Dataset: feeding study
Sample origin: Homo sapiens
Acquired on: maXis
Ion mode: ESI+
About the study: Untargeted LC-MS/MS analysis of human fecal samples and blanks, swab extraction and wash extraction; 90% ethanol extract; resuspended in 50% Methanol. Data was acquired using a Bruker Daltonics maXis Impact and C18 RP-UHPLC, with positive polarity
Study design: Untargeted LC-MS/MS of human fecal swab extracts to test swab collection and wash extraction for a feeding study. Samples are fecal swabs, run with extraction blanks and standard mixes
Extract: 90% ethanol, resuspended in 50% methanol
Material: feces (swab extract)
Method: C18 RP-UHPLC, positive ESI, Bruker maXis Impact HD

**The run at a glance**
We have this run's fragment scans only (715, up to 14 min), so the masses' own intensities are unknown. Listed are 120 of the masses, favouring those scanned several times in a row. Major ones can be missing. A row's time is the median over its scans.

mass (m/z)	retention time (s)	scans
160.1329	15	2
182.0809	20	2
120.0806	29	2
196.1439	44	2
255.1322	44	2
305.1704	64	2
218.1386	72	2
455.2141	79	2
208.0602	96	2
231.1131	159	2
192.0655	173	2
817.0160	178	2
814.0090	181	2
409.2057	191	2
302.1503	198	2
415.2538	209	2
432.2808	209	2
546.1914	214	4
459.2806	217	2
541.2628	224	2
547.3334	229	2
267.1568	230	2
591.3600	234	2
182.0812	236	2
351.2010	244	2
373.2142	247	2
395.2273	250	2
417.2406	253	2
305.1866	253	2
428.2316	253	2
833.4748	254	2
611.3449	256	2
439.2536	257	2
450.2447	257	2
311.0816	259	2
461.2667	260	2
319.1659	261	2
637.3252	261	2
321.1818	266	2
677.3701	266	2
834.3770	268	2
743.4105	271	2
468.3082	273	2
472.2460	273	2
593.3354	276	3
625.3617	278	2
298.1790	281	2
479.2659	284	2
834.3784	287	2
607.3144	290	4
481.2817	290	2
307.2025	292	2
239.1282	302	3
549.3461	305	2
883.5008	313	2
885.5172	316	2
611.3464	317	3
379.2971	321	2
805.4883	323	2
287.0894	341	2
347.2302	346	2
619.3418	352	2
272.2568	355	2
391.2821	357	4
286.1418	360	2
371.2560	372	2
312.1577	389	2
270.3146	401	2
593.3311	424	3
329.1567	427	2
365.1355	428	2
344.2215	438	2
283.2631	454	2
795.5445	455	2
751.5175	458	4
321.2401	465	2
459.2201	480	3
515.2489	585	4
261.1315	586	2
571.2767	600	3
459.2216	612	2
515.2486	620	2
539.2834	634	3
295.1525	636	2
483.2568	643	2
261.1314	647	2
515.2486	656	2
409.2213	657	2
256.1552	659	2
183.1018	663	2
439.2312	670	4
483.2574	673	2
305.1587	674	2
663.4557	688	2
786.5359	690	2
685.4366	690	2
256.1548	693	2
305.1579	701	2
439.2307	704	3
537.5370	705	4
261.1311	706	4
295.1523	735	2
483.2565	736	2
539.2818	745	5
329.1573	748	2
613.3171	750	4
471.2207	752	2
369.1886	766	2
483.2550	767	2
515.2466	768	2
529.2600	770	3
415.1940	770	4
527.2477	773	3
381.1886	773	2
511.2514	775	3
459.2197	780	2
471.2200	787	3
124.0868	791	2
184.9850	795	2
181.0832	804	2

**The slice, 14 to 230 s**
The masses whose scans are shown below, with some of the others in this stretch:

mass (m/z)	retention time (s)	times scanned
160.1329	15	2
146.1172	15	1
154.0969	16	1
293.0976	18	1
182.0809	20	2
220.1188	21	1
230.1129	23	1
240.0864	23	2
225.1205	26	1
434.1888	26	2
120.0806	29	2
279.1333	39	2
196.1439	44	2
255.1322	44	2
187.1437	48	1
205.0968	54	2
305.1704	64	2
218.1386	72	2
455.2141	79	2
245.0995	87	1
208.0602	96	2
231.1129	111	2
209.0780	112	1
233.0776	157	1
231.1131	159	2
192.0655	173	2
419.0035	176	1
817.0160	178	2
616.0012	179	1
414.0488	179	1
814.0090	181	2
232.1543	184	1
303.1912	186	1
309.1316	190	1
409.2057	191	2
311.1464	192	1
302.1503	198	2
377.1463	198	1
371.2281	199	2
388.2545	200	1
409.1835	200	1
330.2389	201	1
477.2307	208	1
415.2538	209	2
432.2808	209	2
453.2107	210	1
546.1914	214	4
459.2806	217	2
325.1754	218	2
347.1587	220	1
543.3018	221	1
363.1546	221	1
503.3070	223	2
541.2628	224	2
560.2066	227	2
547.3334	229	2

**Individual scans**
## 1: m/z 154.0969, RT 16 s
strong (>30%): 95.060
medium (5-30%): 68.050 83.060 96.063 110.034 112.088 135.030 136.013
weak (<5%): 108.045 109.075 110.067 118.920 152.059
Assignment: Tentatively N-Acetylhistamine, CC(=O)NCCc1c[nH]cn1 or a related isomer (C7H11N3O, [M+H]+). (p = 0.55).
Possible structures for C7H11N3O [M+H]+ (probability):
0.47 N-Acetylhistamine, CC(=O)NCCc1c[nH]cn1
0.53 something else

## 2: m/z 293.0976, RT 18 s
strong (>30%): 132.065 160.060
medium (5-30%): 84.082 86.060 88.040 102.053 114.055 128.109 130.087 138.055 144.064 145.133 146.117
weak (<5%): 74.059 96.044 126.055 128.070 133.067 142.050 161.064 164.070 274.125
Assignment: Tentative composition C10H17N2O8+. This spectrum alone may not be enough to confirm it. (p = 0.51).
Possible structures for C10H16N2O8 [M+H]+ (probability):
0.39 EDTA, O=C(O)CN(CCN(CC(=O)O)CC(=O)O)CC(=O)O
0.61 something else

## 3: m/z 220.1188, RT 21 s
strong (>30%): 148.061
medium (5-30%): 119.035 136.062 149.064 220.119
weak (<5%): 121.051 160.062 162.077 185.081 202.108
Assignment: Tentatively Zeatin, CC(=CCNc1nc[nH]c2ncnc1-2)CO (C10H13N5O, [M+H]+). (p = 0.58).
Possible structures for C10H13N5O [M+H]+ (probability):
0.58 Zeatin, CC(=CCNc1nc[nH]c2ncnc1-2)CO
0.09 3-ethyl-1-(7H-purin-6-yl)azetidin-3-ol, CCC1(O)CN(c2ncnc3nc[nH]c23)C1
0.33 something else

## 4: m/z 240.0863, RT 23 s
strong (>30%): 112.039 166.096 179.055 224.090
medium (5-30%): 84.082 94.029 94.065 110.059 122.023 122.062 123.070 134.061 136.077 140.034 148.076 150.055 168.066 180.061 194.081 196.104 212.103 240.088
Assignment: Tentative composition C11H14NO5+.

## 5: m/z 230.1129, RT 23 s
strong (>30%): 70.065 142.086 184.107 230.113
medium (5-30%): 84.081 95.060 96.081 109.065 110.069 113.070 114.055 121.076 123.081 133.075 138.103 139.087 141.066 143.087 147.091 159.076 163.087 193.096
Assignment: Tentative composition C9H16N3O4+. (p = 0.62)

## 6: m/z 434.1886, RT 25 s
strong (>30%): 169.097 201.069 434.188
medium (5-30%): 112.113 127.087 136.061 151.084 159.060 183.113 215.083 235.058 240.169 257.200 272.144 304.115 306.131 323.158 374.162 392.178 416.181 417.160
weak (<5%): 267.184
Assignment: Likely formula C17H31N5O4S2 ([M+H]+, ion C17H32N5O4S2+). (p = 0.84) Likely class: Carboxylic acids and derivatives.

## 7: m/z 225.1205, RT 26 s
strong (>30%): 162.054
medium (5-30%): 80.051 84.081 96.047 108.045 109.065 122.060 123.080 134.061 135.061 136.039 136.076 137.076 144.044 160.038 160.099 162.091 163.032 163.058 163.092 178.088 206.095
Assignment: Tentative composition C9H18N2NaO3+. Another ion of the same compound would help confirm this. Some main peaks are unassigned, so the spectrum may be mixed.

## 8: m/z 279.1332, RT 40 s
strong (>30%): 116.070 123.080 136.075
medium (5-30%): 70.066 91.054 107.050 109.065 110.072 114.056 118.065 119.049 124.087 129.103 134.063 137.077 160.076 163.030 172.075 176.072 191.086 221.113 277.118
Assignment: Tentatively tyrosyl-proline, NC(Cc1ccc(O)cc1)C(=O)N1CCCC1C(=O)O or a related isomer (C14H18N2O4, [M+H]+). (p = 0.55)

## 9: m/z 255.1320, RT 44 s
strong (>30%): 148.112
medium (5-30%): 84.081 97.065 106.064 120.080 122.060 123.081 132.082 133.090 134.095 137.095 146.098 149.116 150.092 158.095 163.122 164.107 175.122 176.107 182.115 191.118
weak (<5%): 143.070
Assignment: Likely formula C12H18N2O4 ([M+H]+, ion C12H19N2O4+). (p = 0.86)

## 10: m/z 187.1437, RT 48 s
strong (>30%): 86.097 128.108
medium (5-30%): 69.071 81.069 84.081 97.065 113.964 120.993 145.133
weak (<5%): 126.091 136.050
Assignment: Tentatively N-(5-acetamidopentyl)acetamide, CC(=O)NCCCCCNC(C)=O (C9H18N2O2, [M+H]+). (p = 0.51). Likely class: Carboxylic acids and derivatives.
Possible structures for C9H18N2O2 [M+H]+ (probability):
0.51 N-(5-acetamidopentyl)acetamide, CC(=O)NCCCCCNC(C)=O
0.49 something else

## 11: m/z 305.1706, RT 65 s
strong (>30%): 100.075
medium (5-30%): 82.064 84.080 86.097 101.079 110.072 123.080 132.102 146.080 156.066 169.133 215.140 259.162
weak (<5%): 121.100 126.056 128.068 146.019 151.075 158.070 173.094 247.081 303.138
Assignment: Likely formula C13H24N2O6 ([M+H]+, ion C13H25N2O6+). (p = 0.84)

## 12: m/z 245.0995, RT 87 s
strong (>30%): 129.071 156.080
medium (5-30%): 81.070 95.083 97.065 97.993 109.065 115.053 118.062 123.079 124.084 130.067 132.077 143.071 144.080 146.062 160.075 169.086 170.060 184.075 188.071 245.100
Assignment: By mass alone: 129.071 C10H9+, 81.070 C6H9+.

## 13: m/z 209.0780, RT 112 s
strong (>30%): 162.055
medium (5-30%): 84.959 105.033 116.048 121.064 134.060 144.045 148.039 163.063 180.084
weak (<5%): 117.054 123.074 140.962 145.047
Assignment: No annotation.

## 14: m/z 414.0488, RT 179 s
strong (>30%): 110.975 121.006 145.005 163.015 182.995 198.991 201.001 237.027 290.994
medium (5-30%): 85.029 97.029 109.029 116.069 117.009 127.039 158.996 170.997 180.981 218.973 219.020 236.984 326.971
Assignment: [M+NH4]+ of C12H19Cl3O8; probably Sucralose, OCC1OC(OC2(CCl)OC(CCl)C(O)C2O)C(O)C(O)C1Cl or a near isomer. (p = 0.86).
Possible structures for C12H19Cl3O8 [M+NH4]+ (probability):
0.18 Sucralose, OCC1OC(OC2(CCl)OC(CCl)C(O)C2O)C(O)C(O)C1Cl
0.15 OCC1OC(CCl)(OC2OC(CCl)C(Cl)C(O)C2O)C(O)C1O
0.15 OCC1(OC2OC(CCl)C(Cl)C(O)C2O)OC(CCl)C(O)C1O
0.10 OC1C(CCl)OC(OC2(CCl)OC(CCl)C(O)C2O)C(O)C1O
0.08 CC1(OC2OC(CO)C(Cl)C(O)C2O)OC(C(Cl)Cl)C(O)C1O
0.34 something else

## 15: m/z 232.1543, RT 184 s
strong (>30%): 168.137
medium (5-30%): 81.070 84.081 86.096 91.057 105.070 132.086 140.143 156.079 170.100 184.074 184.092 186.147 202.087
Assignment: Tentative composition C11H22NO4+. (p = 0.89)

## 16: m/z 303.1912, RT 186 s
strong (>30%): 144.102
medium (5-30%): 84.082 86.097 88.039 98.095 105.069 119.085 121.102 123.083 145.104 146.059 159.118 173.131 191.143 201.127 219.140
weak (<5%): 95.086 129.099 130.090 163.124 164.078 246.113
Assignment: Likely formula C14H26N2O5 ([M+H]+, ion C14H27N2O5+). A better scan would help confirm this. (p = 0.75)

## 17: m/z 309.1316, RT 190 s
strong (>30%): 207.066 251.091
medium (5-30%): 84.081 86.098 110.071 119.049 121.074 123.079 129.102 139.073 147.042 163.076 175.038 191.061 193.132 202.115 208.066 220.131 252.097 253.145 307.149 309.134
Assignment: By mass alone: 86.098 C5H12N+, 84.081 C5H10N+. Commonly read as 86.098 (leucine or isoleucine immonium), though other structures fit.

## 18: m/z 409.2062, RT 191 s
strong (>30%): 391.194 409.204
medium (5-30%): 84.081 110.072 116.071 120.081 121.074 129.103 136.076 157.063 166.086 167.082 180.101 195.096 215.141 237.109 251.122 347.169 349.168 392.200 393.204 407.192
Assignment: Tentatively Tyr-Leu-Asn, CC(C)CC(NC(=O)C(N)Cc1ccc(O)cc1)C(=O)NC(CC(N)=O)C(=O)O or a related isomer (C19H28N4O6, [M+H]+). A better scan would help confirm this. (p = 0.50)

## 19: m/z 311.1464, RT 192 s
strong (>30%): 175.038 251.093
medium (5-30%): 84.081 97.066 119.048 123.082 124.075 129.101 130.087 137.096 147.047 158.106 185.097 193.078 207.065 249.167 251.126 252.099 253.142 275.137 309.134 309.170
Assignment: Neutral losses: C2H4O2 to 251.126. By mass alone: 84.081 C5H10N+.

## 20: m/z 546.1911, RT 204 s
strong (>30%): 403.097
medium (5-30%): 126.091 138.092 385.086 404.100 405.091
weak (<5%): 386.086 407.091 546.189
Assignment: Candidate ion formulas, none certain: C26H32N3O8S+ 0.09.

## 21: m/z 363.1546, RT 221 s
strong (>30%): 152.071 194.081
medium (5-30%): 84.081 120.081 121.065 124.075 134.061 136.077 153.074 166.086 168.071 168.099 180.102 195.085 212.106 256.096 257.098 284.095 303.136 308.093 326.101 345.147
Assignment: Likely formula C18H22N2O6 ([M+H]+, ion C18H23N2O6+). (p = 0.74)

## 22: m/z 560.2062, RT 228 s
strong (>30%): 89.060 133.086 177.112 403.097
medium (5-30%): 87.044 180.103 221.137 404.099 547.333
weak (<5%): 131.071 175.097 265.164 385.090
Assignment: By mass alone: 89.060 C4H9O2+, 87.044 C4H7O2+. Commonly read as 89.060 (polyethylene glycol unit), though other structures fit.

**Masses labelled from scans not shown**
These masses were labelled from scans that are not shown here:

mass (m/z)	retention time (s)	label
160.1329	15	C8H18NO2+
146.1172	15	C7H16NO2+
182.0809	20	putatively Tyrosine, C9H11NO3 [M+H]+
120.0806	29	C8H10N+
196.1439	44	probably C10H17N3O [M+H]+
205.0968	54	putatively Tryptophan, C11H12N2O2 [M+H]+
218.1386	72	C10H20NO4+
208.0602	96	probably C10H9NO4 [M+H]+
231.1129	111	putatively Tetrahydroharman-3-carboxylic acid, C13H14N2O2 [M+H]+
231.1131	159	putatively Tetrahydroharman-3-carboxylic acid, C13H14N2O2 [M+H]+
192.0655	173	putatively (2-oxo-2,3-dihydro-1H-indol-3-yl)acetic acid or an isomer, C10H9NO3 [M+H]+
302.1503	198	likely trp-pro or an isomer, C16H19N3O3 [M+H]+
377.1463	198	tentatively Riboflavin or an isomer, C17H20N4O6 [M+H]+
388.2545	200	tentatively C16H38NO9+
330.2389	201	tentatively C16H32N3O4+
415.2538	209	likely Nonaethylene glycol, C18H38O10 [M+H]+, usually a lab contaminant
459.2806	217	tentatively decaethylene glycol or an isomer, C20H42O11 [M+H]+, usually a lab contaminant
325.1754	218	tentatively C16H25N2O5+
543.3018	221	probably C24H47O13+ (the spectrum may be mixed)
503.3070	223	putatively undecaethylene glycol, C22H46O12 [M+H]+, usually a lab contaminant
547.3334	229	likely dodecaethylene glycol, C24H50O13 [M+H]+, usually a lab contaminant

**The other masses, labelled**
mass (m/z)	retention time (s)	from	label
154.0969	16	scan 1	tentatively N-Acetylhistamine or an isomer, C7H11N3O [M+H]+
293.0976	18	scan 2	tentatively C10H17N2O8+
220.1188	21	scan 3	tentatively Zeatin, C10H13N5O [M+H]+
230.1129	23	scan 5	tentatively C9H16N3O4+
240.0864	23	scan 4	tentatively C11H14NO5+
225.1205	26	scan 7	tentatively C9H18N2NaO3+ (the spectrum may be mixed)
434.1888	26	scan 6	probably C17H31N5O4S2 [M+H]+
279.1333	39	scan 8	tentatively tyrosyl-proline or an isomer, C14H18N2O4 [M+H]+
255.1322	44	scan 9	probably C12H18N2O4 [M+H]+
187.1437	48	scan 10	tentatively N-(5-acetamidopentyl)acetamide, C9H18N2O2 [M+H]+
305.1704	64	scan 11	probably C13H24N2O6 [M+H]+
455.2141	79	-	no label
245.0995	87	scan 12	no label
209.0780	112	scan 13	no label
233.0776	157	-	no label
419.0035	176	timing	probably [M+Na]+ of the molecule that gives 414.0488 (likely Sucralose or an isomer)
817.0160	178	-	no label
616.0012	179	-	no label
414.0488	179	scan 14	likely Sucralose or an isomer, C12H19Cl3O8 [M+NH4]+
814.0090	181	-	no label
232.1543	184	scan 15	tentatively C11H22NO4+
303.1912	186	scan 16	probably C14H26N2O5 [M+H]+
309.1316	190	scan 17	no label
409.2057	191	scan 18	tentatively Tyr-Leu-Asn or an isomer, C19H28N4O6 [M+H]+
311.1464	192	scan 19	no label
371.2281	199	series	likely an ethoxylated polymer, one of a series with steps of C2H4O
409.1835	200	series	likely an ethoxylated polymer, one of a series with steps of C2H4O
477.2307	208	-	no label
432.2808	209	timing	probably [M+NH4]+ of the molecule that gives 415.2538 (likely Nonaethylene glycol), usually a lab contaminant
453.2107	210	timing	probably [M+K]+ of the molecule that gives 415.2538 (likely Nonaethylene glycol), usually a lab contaminant
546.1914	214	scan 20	no label
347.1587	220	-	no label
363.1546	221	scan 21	probably C18H22N2O6 [M+H]+
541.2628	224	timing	probably [M+K]+ of the molecule that gives 503.3070 (putatively undecaethylene glycol), usually a lab contaminant
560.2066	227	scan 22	no label

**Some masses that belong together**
- At 179 s, 2 masses probably come from one molecule, likely Sucralose or an isomer (C12H19Cl3O8): 414.0488 [M+NH4]+ and 419.0035 [M+Na]+.
- At 209 s, 3 masses probably come from one molecule, likely Nonaethylene glycol (C18H38O10), usually a lab contaminant: 415.2538 [M+H]+, 432.2808 [M+NH4]+ and 453.2107 [M+K]+.
- At 223 s, 2 masses probably come from one molecule, putatively undecaethylene glycol (C22H46O12), usually a lab contaminant: 503.3070 [M+H]+ and 541.2628 [M+K]+.